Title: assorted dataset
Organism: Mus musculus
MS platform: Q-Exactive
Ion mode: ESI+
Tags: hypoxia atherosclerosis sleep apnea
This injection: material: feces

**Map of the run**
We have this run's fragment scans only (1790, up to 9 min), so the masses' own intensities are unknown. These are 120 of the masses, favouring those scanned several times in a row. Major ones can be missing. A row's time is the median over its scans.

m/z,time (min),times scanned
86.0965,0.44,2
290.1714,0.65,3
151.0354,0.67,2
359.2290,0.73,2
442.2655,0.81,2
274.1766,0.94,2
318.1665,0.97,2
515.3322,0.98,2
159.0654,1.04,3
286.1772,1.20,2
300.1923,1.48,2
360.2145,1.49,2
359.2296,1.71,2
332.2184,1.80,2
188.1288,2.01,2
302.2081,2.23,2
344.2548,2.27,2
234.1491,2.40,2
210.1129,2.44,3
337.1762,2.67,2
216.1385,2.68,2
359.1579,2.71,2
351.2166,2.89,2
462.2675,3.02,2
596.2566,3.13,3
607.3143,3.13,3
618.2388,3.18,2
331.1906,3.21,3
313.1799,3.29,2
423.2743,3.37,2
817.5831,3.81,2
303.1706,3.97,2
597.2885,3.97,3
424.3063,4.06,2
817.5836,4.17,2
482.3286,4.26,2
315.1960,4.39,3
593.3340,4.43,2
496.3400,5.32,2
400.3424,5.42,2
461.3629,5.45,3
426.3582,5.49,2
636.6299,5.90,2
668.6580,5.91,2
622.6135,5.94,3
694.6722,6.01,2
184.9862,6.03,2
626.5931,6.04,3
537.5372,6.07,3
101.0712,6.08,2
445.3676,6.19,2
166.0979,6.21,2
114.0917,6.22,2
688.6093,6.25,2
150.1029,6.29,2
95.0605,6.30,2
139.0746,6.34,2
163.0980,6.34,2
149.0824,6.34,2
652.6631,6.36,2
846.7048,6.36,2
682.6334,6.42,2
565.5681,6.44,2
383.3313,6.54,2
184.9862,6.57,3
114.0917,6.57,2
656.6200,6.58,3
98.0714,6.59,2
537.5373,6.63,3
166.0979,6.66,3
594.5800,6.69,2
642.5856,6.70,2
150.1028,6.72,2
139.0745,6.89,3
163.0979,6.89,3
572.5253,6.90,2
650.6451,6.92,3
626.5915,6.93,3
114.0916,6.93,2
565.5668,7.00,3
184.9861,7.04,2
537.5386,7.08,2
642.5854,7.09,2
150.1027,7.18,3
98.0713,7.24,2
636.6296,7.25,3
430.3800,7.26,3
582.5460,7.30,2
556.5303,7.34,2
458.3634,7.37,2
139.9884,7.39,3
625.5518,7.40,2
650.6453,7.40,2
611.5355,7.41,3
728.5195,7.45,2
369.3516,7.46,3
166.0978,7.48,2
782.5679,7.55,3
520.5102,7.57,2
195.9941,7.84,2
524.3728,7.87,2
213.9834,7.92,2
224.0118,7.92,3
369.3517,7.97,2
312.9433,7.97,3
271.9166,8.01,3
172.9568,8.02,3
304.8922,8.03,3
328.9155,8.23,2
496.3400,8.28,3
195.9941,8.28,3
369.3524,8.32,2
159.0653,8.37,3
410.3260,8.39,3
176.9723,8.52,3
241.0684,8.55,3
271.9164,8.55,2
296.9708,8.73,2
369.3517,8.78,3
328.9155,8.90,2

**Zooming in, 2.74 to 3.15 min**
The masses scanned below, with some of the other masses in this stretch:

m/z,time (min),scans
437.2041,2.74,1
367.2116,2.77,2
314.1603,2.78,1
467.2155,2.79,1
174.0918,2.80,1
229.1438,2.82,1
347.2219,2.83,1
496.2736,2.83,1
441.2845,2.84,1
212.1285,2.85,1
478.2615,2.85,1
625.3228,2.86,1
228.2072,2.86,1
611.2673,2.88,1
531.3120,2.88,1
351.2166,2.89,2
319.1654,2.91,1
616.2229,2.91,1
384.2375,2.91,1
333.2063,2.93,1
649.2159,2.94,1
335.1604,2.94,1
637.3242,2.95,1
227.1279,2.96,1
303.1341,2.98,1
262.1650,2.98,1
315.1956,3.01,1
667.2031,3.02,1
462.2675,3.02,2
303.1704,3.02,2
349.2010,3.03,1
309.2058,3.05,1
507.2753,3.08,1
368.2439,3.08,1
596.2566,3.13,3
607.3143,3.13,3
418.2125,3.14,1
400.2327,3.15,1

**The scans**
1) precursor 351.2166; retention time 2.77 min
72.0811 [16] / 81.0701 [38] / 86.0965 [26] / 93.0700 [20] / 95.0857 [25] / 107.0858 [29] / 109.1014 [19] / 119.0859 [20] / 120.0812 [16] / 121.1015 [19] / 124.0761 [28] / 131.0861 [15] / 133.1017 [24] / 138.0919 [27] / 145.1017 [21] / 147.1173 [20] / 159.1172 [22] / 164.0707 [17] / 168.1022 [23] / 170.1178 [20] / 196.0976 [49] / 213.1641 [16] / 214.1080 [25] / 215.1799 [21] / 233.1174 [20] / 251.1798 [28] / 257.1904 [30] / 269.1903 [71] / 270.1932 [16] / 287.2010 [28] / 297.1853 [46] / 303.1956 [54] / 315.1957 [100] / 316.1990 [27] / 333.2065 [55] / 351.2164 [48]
Precursor ion composition C20H31O5+; no structure assigned.
Peak formulas, by exact mass:
81.0701 = C6H9+
93.0700 = C7H9+
95.0857 = C7H11+
107.0858 = C8H11+
109.1014 = C8H13+
119.0859 = C9H11+
121.1015 = C9H13+
131.0861 = C10H11+
133.1017 = C10H13+
145.1017 = C11H13+
147.1173 = C11H15+
159.1172 = C12H15+ (loss of C8H16O5)
213.1641 = C16H21+ (loss of C4H10O5)
215.1799 = C16H23+ (loss of C4H8O5)
233.1174 = C14H17O3+ (loss of C6H14O2)
251.1798 = C19H23+
257.1904 = C18H25O+ (loss of C2H6O4)
269.1903 = C19H25O+
287.2010 = C19H27O2+ (loss of CH2O2 + H2O)
297.1853 = C20H25O2+ (loss of 3 H2O)
303.1956 = C19H27O3+ (loss of CH4O2)
315.1957 = C20H27O3+ (loss of 2 H2O)
333.2065 = C20H29O4+ (loss of H2O)
351.2164 = C20H31O5+ precursor

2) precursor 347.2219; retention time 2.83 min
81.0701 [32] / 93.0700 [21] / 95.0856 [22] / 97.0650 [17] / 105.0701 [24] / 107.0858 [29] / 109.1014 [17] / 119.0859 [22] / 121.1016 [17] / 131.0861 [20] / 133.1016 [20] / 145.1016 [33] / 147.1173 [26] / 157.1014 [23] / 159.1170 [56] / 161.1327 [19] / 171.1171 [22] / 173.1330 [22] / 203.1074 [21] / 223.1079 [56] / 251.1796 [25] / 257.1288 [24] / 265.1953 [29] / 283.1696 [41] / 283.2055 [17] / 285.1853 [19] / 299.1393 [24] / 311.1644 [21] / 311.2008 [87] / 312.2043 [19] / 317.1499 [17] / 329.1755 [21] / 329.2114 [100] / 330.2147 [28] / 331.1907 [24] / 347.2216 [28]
Ion C21H31O4+, likely [M+H]+ of C21H30O4; structure open. Confidence 0.85.
Possible structures for C21H30O4 [M+H]+ (probability):
CC12CCC(O)CC1=CCC1C2CCC2(C)C3C4COC12OC3CO4 (15%)
CC1OC(=O)C23CCC4C(CC=C5CC(O)CCC54C)C2(O)CCC13 (7%)
CC12CCC(O)CC1=CCC1C2CCC2(C)C1CC1OC12C(=O)CO (6%)
CC12OCC34C(O)CC5C(CC=C6CC(O)CCC65C)C3(CCC14)O2 (3%)
not listed (69%)
Peak formulas, by exact mass:
81.0701 = C6H9+
93.0700 = C7H9+
95.0856 = C7H11+
97.0650 = C6H9O+
105.0701 = C8H9+
107.0858 = C8H11+
109.1014 = C8H13+
119.0859 = C9H11+
121.1016 = C9H13+
131.0861 = C10H11+
133.1016 = C10H13+
145.1016 = C11H13+
147.1173 = C11H15+
157.1014 = C12H13+ (loss of C9H18O4)
159.1170 = C12H15+ (loss of C9H16O4)
161.1327 = C12H17+ (loss of C9H14O4)
171.1171 = C13H15+ (loss of C8H16O4)
173.1330 = C13H17+ (loss of C8H14O4)
203.1074 = C13H15O2+ (loss of C8H16O2)
251.1796 = C19H23+
265.1953 = C20H25+
283.1696 = C19H23O2+
283.2055 = C20H27O+ (loss of CH2O2 + H2O)
285.1853 = C19H25O2+ (loss of C2H6O2)
311.2008 = C21H27O2+ (loss of 2 H2O)
329.2114 = C21H29O3+ (loss of H2O)
331.1907 = C20H27O4+ (loss of CH4)
347.2216 = C21H31O4+ precursor

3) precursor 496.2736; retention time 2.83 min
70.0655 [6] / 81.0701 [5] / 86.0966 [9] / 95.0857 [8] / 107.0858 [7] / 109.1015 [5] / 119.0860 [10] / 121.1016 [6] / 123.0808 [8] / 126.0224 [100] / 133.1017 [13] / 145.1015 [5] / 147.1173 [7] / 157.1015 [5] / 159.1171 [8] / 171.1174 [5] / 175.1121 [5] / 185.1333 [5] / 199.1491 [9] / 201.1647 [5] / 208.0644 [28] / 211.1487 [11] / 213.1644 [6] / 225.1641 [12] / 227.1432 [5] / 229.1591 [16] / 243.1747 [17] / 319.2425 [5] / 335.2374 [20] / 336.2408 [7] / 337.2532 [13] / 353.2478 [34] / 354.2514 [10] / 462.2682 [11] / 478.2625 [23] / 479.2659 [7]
The ion is C26H42NO6S+. Confidence 1.00.
Peak formulas, by exact mass:
70.0655 = C4H8N+
81.0701 = C6H9+
86.0966 = C5H12N+
95.0857 = C7H11+
107.0858 = C8H11+
109.1015 = C8H13+
119.0860 = C9H11+
121.1016 = C9H13+
123.0808 = C8H11O+
126.0224 = C2H8NO3S+
133.1017 = C10H13+
145.1015 = C11H13+
147.1173 = C11H15+
157.1015 = C12H13+
159.1171 = C12H15+
171.1174 = C13H15+
175.1121 = C12H15O+
185.1333 = C14H17+
199.1491 = C15H19+
201.1647 = C15H21+
208.0644 = C7H14NO4S+
211.1487 = C16H19+
213.1644 = C16H21+
225.1641 = C17H21+
227.1432 = C16H19O+
229.1591 = C16H21O+
243.1747 = C17H23O+
319.2425 = C24H31+
335.2374 = C24H31O+
337.2532 = C24H33O+
353.2478 = C24H33O2+
478.2625 = C26H40NO5S+ (loss of H2O)

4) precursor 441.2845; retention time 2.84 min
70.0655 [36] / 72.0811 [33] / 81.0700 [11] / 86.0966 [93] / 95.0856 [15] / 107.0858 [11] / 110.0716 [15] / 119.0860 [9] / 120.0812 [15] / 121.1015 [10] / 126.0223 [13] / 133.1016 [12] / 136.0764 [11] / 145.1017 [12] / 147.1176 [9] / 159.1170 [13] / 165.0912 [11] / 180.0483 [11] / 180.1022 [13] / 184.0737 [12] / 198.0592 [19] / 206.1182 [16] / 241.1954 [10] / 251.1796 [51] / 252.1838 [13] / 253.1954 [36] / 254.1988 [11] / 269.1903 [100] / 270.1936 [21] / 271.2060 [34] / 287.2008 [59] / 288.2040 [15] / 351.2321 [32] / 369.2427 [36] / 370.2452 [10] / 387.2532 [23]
Mass differences fit 3 H2O to 387.2532. By mass alone: 159.1170 C12H15+, 147.1176 C11H15+, 145.1017 C11H13+, 136.0764 C8H10NO+, 133.1016 C10H13+, 121.1015 C9H13+, 120.0812 C8H10N+, 119.0860 C9H11+, 110.0716 C5H8N3+, 107.0858 C8H11+, 95.0856 C7H11+, 86.0966 C5H12N+, 81.0700 C6H9+, 72.0811 C4H10N+, 70.0655 C4H8N+. Commonly read as 110.0716 (histidine immonium), 70.0655 (proline immonium), though other structures fit. No confident formula. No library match.

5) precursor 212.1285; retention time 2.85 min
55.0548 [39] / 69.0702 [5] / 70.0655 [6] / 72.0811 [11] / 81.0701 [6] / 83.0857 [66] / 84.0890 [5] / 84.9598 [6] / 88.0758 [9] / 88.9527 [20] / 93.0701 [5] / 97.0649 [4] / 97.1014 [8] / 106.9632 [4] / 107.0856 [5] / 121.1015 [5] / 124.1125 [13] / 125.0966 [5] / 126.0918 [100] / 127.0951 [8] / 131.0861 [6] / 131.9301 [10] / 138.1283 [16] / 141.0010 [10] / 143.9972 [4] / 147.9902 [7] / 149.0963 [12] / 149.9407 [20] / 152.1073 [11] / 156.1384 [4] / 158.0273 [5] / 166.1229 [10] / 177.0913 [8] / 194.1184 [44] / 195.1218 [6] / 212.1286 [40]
The ion is C11H18NO3+. Confidence 1.00.
Peak formulas, by exact mass:
55.0548 = C4H7+ (loss of C7H11NO3)
69.0702 = C5H9+ (loss of C6H9NO3)
70.0655 = C4H8N+ (loss of C7H10O3)
72.0811 = C4H10N+ (loss of C7H8O3)
81.0701 = C6H9+ (loss of C5H9NO3)
83.0857 = C6H11+ (loss of C5H7NO3)
88.0758 = C4H10NO+ (loss of C7H8O2)
93.0701 = C7H9+ (loss of C4H9NO3)
97.0649 = C6H9O+ (loss of C5H9NO2)
97.1014 = C7H13+ (loss of C4H5NO3)
107.0856 = C8H11+ (loss of C3H7NO3)
121.1015 = C9H13+ (loss of C2H5NO3)
124.1125 = C8H14N+ (loss of C3H4O3)
125.0966 = C8H13O+ (loss of C3H5NO2)
126.0918 = C7H12NO+ (loss of C4H6O2)
131.0861 = C10H11+
138.1283 = C9H16N+ (loss of C2H2O3)
149.0963 = C10H13O+ (loss of CH5NO2)
152.1073 = C9H14NO+ (loss of C2H4O2)
166.1229 = C10H16NO+ (loss of CH2O2)
177.0913 = C11H13O2+ (loss of H2O + NH3)
194.1184 = C11H16NO2+ (loss of H2O)
212.1286 = C11H18NO3+ precursor

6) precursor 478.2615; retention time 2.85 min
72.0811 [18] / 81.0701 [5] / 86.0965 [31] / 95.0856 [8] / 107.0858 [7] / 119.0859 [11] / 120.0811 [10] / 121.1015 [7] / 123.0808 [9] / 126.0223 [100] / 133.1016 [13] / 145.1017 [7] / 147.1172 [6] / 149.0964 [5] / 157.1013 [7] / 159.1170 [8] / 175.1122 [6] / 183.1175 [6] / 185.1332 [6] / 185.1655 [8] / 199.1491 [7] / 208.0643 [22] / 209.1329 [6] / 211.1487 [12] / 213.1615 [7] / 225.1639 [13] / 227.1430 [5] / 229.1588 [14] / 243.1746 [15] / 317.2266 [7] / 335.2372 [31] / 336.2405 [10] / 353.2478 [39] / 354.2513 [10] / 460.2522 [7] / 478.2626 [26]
The ion is C26H40NO5S+. Confidence 0.99.
Peak formulas, by exact mass:
72.0811 = C4H10N+
81.0701 = C6H9+
86.0965 = C5H12N+
95.0856 = C7H11+
107.0858 = C8H11+
119.0859 = C9H11+
120.0811 = C8H10N+
121.1015 = C9H13+
123.0808 = C8H11O+
126.0223 = C2H8NO3S+
133.1016 = C10H13+
145.1017 = C11H13+
147.1172 = C11H15+
149.0964 = C10H13O+
157.1013 = C12H13+
159.1170 = C12H15+
175.1122 = C12H15O+
183.1175 = C14H15+
185.1332 = C14H17+
199.1491 = C15H19+
208.0643 = C7H14NO4S+
209.1329 = C16H17+
211.1487 = C16H19+
225.1639 = C17H21+
227.1430 = C16H19O+
229.1588 = C16H21O+
243.1746 = C17H23O+
317.2266 = C24H29+
335.2372 = C24H31O+
353.2478 = C24H33O2+ (loss of C2H7NO3S)
460.2522 = C26H38NO4S+ (loss of H2O)
478.2626 = C26H40NO5S+ precursor

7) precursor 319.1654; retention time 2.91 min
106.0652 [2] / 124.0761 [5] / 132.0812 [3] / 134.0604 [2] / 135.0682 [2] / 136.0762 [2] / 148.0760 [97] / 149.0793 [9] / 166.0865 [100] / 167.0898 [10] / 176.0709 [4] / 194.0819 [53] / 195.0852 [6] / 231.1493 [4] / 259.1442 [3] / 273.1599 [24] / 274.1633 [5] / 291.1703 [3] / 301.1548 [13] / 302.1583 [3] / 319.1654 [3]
The ion is C17H23N2O4+. Confidence 1.00.
Peak formulas, by exact mass:
124.0761 = C7H10NO+ (loss of C10H13NO3)
148.0760 = C9H10NO+ (loss of C8H13NO3)
166.0865 = C9H12NO2+ (loss of C8H11NO2)
176.0709 = C10H10NO2+ (loss of C7H13NO2)
194.0819 = C10H12NO3+ (loss of C7H11NO)
231.1493 = C14H19N2O+ (loss of C3H4O3)
273.1599 = C16H21N2O2+ (loss of CH2O2)
301.1548 = C17H21N2O3+ (loss of H2O)
319.1654 = C17H23N2O4+ precursor

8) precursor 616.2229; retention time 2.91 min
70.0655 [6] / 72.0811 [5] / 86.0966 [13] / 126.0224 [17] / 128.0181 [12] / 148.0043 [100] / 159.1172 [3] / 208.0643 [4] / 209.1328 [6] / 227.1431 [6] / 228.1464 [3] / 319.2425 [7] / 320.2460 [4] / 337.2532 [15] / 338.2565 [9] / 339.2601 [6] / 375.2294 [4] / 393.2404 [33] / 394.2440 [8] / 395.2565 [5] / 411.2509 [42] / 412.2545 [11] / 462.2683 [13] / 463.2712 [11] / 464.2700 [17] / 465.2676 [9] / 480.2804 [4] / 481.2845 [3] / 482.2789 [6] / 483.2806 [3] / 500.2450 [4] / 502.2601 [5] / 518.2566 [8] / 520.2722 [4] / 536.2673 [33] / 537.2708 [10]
Ion C26H43NNaO10S2+, likely [M+Na]+ of C26H43NO10S2; structure open. Confidence 0.99.
Peak formulas, by exact mass:
70.0655 = C4H8N+
72.0811 = C4H10N+
86.0966 = C5H12N+
126.0224 = C2H8NO3S+
148.0043 = C2H7NNaO3S+
209.1328 = C16H17+
227.1431 = C16H19O+
319.2425 = C24H31+
320.2460 = C17H38NS2+
395.2565 = C24H36NaO3+
411.2509 = C24H36NaO4+
464.2700 = C22H42NO7S+ (loss of C4HNaO3S)
518.2566 = C26H41NNaO6S+ (loss of H2O4S)
536.2673 = C26H43NNaO7S+ (loss of SO3)

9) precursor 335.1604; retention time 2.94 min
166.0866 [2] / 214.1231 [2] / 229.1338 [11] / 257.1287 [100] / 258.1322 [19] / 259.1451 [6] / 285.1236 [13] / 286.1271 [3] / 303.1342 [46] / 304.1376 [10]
Ion C17H23N2O5+, likely [M+H]+ of C17H22N2O5; structure open. Confidence 0.98.
Peak formulas, by exact mass:
229.1338 = C14H17N2O+ (loss of C3H6O4)
257.1287 = C15H17N2O2+ (loss of C2H6O3)
259.1451 = C15H19N2O2+ (loss of C2H4O3)
285.1236 = C16H17N2O3+
303.1342 = C16H19N2O4+ (loss of CH4O)

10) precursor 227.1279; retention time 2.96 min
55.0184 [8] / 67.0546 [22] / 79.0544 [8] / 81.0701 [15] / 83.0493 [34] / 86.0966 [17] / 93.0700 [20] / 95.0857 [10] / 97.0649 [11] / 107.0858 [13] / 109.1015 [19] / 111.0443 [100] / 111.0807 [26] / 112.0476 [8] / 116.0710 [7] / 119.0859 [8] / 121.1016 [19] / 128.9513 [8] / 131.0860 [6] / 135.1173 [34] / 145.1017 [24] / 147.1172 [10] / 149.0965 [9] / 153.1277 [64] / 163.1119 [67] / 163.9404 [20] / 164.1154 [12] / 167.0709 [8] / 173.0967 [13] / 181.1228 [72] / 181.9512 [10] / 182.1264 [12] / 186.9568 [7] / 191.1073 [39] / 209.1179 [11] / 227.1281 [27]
Precursor ion composition C12H19O4+; no structure assigned.
Peak formulas, by exact mass:
55.0184 = C3H3O+ (loss of C9H16O3)
67.0546 = C5H7+ (loss of C7H12O4)
79.0544 = C6H7+ (loss of C6H12O4)
81.0701 = C6H9+ (loss of C6H10O4)
83.0493 = C5H7O+ (loss of C7H12O3)
93.0700 = C7H9+ (loss of C5H10O4)
95.0857 = C7H11+ (loss of C5H8O4)
97.0649 = C6H9O+ (loss of C6H10O3)
107.0858 = C8H11+ (loss of C4H8O4)
109.1015 = C8H13+ (loss of C4H6O4)
111.0443 = C6H7O2+ (loss of C6H12O2)
111.0807 = C7H11O+ (loss of C5H8O3)
119.0859 = C9H11+ (loss of C3H8O4)
121.1016 = C9H13+ (loss of C3H6O4)
131.0860 = C10H11+
135.1173 = C10H15+ (loss of C2H4O4)
145.1017 = C11H13+
147.1172 = C11H15+ (loss of CH4O4)
149.0965 = C10H13O+ (loss of C2H6O3)
153.1277 = C10H17O+ (loss of C2H2O3)
163.1119 = C11H15O+ (loss of CH2O2 + H2O)
167.0709 = C9H11O3+ (loss of C3H8O)
173.0967 = C12H13O+ (loss of 3 H2O)
181.1228 = C11H17O2+ (loss of CH2O2)
191.1073 = C12H15O2+ (loss of 2 H2O)
209.1179 = C12H17O3+ (loss of H2O)
227.1281 = C12H19O4+ precursor

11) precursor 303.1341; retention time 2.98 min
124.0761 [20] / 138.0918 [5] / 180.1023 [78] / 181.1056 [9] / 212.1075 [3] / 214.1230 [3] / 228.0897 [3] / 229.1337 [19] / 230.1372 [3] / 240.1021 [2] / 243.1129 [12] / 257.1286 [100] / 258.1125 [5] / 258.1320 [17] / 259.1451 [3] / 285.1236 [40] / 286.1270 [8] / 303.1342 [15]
The ion is C16H19N2O4+. Confidence 0.99.
Peak formulas, by exact mass:
124.0761 = C7H10NO+ (loss of C9H9NO3)
138.0918 = C8H12NO+ (loss of C8H7NO3)
180.1023 = C10H14NO2+ (loss of C6H5NO2)
229.1337 = C14H17N2O+ (loss of C2H2O3)
243.1129 = C14H15N2O2+ (loss of C2H4O2)
257.1286 = C15H17N2O2+ (loss of CH2O2)
258.1125 = C15H16NO3+ (loss of CH3NO)
285.1236 = C16H17N2O3+ (loss of H2O)
303.1342 = C16H19N2O4+ precursor

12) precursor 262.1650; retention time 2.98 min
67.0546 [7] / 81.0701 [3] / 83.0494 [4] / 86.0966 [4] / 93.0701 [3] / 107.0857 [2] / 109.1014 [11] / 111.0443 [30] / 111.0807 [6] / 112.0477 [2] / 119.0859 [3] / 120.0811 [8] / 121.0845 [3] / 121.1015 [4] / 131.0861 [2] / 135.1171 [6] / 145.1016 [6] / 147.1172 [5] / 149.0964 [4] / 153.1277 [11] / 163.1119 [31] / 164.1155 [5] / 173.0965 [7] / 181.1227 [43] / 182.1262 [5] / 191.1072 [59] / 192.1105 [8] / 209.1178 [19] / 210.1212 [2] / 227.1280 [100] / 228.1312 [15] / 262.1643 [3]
Ion C12H24NO5+, likely [M+NH4]+ of C12H20O5; structure open. Confidence 0.99.
Peak formulas, by exact mass:
67.0546 = C5H7+ (loss of C7H17NO5)
109.1014 = C8H13+ (loss of C4H11NO5)
111.0443 = C6H7O2+
111.0807 = C7H11O+ (loss of C5H13NO4)
135.1171 = C10H15+
145.1016 = C11H13+
147.1172 = C11H15+
153.1277 = C10H17O+ (loss of C2H7NO4)
163.1119 = C11H15O+
173.0965 = C12H13O+
181.1227 = C11H17O2+
191.1072 = C12H15O2+
209.1178 = C12H17O3+ (loss of 2 H2O + NH3)
227.1280 = C12H19O4+ (loss of H2O + NH3)
262.1643 = C12H24NO5+ precursor

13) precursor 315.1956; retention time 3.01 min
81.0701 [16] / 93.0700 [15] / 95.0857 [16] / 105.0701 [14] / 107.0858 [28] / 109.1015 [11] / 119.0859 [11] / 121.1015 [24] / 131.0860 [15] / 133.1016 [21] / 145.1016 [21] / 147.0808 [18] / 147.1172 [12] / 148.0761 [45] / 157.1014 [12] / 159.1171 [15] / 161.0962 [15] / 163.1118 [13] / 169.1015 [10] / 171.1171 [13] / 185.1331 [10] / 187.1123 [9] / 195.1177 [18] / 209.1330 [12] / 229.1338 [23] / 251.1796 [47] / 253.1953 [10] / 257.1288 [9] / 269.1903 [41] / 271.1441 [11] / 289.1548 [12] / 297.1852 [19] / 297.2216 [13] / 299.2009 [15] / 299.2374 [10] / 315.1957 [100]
The ion is C20H27O3+. Confidence 0.99.
Peak formulas, by exact mass:
81.0701 = C6H9+
93.0700 = C7H9+
95.0857 = C7H11+
105.0701 = C8H9+
107.0858 = C8H11+
109.1015 = C8H13+
119.0859 = C9H11+ (loss of C11H16O3)
121.1015 = C9H13+ (loss of C11H14O3)
131.0860 = C10H11+ (loss of C10H16O3)
133.1016 = C10H13+ (loss of C10H14O3)
145.1016 = C11H13+ (loss of C9H14O3)
147.0808 = C10H11O+ (loss of C10H16O2)
147.1172 = C11H15+ (loss of C9H12O3)
157.1014 = C12H13+ (loss of C8H14O3)
159.1171 = C12H15+ (loss of C8H12O3)
161.0962 = C11H13O+ (loss of C9H14O2)
163.1118 = C11H15O+ (loss of C9H12O2)
169.1015 = C13H13+ (loss of C7H14O3)
171.1171 = C13H15+ (loss of C7H12O3)
185.1331 = C14H17+ (loss of C6H10O3)
187.1123 = C13H15O+ (loss of C7H12O2)
195.1177 = C15H15+ (loss of C5H12O3)
209.1330 = C16H17+ (loss of C4H10O3)
251.1796 = C19H23+ (loss of CH2O2 + H2O)
253.1953 = C19H25+ (loss of CH2O3)
269.1903 = C19H25O+ (loss of CH2O2)
297.1852 = C20H25O2+ (loss of H2O)
315.1957 = C20H27O3+ precursor

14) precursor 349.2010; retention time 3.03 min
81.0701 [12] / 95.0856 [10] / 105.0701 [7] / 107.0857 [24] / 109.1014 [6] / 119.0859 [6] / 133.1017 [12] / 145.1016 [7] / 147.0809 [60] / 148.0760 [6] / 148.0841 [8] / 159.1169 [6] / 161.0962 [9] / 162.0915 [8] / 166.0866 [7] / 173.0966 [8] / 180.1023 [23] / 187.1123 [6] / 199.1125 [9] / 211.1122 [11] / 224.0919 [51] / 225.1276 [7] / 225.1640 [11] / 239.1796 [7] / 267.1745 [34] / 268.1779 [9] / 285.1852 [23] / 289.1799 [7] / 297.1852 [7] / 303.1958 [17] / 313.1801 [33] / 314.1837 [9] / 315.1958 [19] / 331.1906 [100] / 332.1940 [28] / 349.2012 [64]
The ion is C20H29O5+. Confidence 0.98.
Peak formulas, by exact mass:
81.0701 = C6H9+
95.0856 = C7H11+
105.0701 = C8H9+
107.0857 = C8H11+
109.1014 = C8H13+
119.0859 = C9H11+
133.1017 = C10H13+
145.1016 = C11H13+
147.0809 = C10H11O+
159.1169 = C12H15+ (loss of C8H14O5)
161.0962 = C11H13O+ (loss of C9H16O4)
173.0966 = C12H13O+ (loss of C8H16O4)
187.1123 = C13H15O+ (loss of C7H14O4)
199.1125 = C14H15O+ (loss of C6H14O4)
225.1640 = C17H21+ (loss of C3H8O5)
239.1796 = C18H23+ (loss of C2H6O5)
267.1745 = C19H23O+
285.1852 = C19H25O2+ (loss of CH2O2 + H2O)
289.1799 = C18H25O3+ (loss of C2H4O2)
303.1958 = C19H27O3+ (loss of CH2O2)
313.1801 = C20H25O3+ (loss of 2 H2O)
331.1906 = C20H27O4+ (loss of H2O)
349.2012 = C20H29O5+ precursor

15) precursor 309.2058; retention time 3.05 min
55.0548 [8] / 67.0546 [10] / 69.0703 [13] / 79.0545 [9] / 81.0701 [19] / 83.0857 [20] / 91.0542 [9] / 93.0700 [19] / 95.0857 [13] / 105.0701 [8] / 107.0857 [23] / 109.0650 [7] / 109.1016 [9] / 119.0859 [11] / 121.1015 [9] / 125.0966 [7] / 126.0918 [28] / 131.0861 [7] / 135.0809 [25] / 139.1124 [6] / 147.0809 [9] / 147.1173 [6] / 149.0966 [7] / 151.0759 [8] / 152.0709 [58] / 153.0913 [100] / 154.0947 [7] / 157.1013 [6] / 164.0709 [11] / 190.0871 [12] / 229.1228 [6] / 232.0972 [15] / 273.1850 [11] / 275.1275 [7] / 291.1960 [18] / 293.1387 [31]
The ion is C18H29O4+. Confidence 0.99.
Peak formulas, by exact mass:
55.0548 = C4H7+
67.0546 = C5H7+
69.0703 = C5H9+
79.0545 = C6H7+
81.0701 = C6H9+
83.0857 = C6H11+
91.0542 = C7H7+
93.0700 = C7H9+
95.0857 = C7H11+
105.0701 = C8H9+
107.0857 = C8H11+
109.0650 = C7H9O+
109.1016 = C8H13+
119.0859 = C9H11+ (loss of C9H18O4)
121.1015 = C9H13+ (loss of C9H16O4)
125.0966 = C8H13O+ (loss of C10H16O3)
131.0861 = C10H11+ (loss of C8H18O4)
135.0809 = C9H11O+ (loss of C9H18O3)
139.1124 = C9H15O+ (loss of C9H14O3)
147.0809 = C10H11O+ (loss of C8H18O3)
147.1173 = C11H15+ (loss of C7H14O4)
149.0966 = C10H13O+ (loss of C8H16O3)
151.0759 = C9H11O2+ (loss of C9H18O2)
153.0913 = C9H13O2+ (loss of C9H16O2)
157.1013 = C12H13+
229.1228 = C15H17O2+
273.1850 = C18H25O2+ (loss of 2 H2O)
291.1960 = C18H27O3+ (loss of H2O)

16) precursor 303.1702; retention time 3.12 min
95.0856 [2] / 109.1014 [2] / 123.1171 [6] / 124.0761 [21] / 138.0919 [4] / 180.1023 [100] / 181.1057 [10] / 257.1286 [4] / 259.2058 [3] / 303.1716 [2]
Tentative composition C17H23N2O3+. Confidence 0.59.
Peak formulas, by exact mass:
123.1171 = C9H15+ (loss of C8H8N2O3)
124.0761 = C7H10NO+ (loss of C10H13NO2)
138.0919 = C8H12NO+ (loss of C9H11NO2)
180.1023 = C10H14NO2+ (loss of C7H9NO)
303.1716 = C17H23N2O3+ precursor

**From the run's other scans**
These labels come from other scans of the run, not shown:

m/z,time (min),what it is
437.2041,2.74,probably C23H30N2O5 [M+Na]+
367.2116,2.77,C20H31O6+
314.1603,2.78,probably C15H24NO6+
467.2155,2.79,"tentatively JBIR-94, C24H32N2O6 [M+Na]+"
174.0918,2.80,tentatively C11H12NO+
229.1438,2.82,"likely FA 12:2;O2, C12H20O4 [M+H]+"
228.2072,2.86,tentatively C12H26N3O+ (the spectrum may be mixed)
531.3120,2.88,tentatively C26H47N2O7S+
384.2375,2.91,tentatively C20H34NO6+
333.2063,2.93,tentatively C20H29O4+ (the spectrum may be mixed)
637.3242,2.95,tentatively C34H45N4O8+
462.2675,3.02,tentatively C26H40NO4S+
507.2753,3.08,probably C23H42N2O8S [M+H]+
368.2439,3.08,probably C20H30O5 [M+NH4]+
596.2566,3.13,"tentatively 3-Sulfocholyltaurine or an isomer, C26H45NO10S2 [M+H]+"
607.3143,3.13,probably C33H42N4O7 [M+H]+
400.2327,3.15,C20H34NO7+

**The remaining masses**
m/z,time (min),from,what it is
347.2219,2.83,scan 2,probably C21H30O4 [M+H]+
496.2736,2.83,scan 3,C26H42NO6S+
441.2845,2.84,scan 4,no label
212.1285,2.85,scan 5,C11H18NO3+
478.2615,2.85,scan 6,C26H40NO5S+
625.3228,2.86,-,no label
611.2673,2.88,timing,probably [M+NH4]+ of the molecule that gives 616.2229 (C26H43NO10S2)
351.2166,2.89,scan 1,C20H31O5+
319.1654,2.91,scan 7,C17H23N2O4+
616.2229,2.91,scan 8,probably C26H43NO10S2 [M+Na]+
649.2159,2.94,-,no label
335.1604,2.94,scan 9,probably C17H22N2O5 [M+H]+
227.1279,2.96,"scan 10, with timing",probably [M+H-H2O]+ of the molecule that gives 262.1650 (C12H20O5)
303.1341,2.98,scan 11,C16H19N2O4+
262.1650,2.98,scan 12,probably C12H20O5 [M+NH4]+
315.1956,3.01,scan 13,C20H27O3+
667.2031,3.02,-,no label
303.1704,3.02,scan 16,tentatively C17H23N2O3+
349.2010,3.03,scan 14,C20H29O5+
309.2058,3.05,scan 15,C18H29O4+
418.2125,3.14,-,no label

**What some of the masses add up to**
- At 2.91 min, 2 masses probably come from one molecule, C26H43NO10S2: 616.2229 [M+Na]+ and 611.2673 [M+NH4]+.
- At 2.98 min, 2 masses probably come from one molecule, C12H20O5: 262.1650 [M+NH4]+ and 227.1279 [M+H-H2O]+.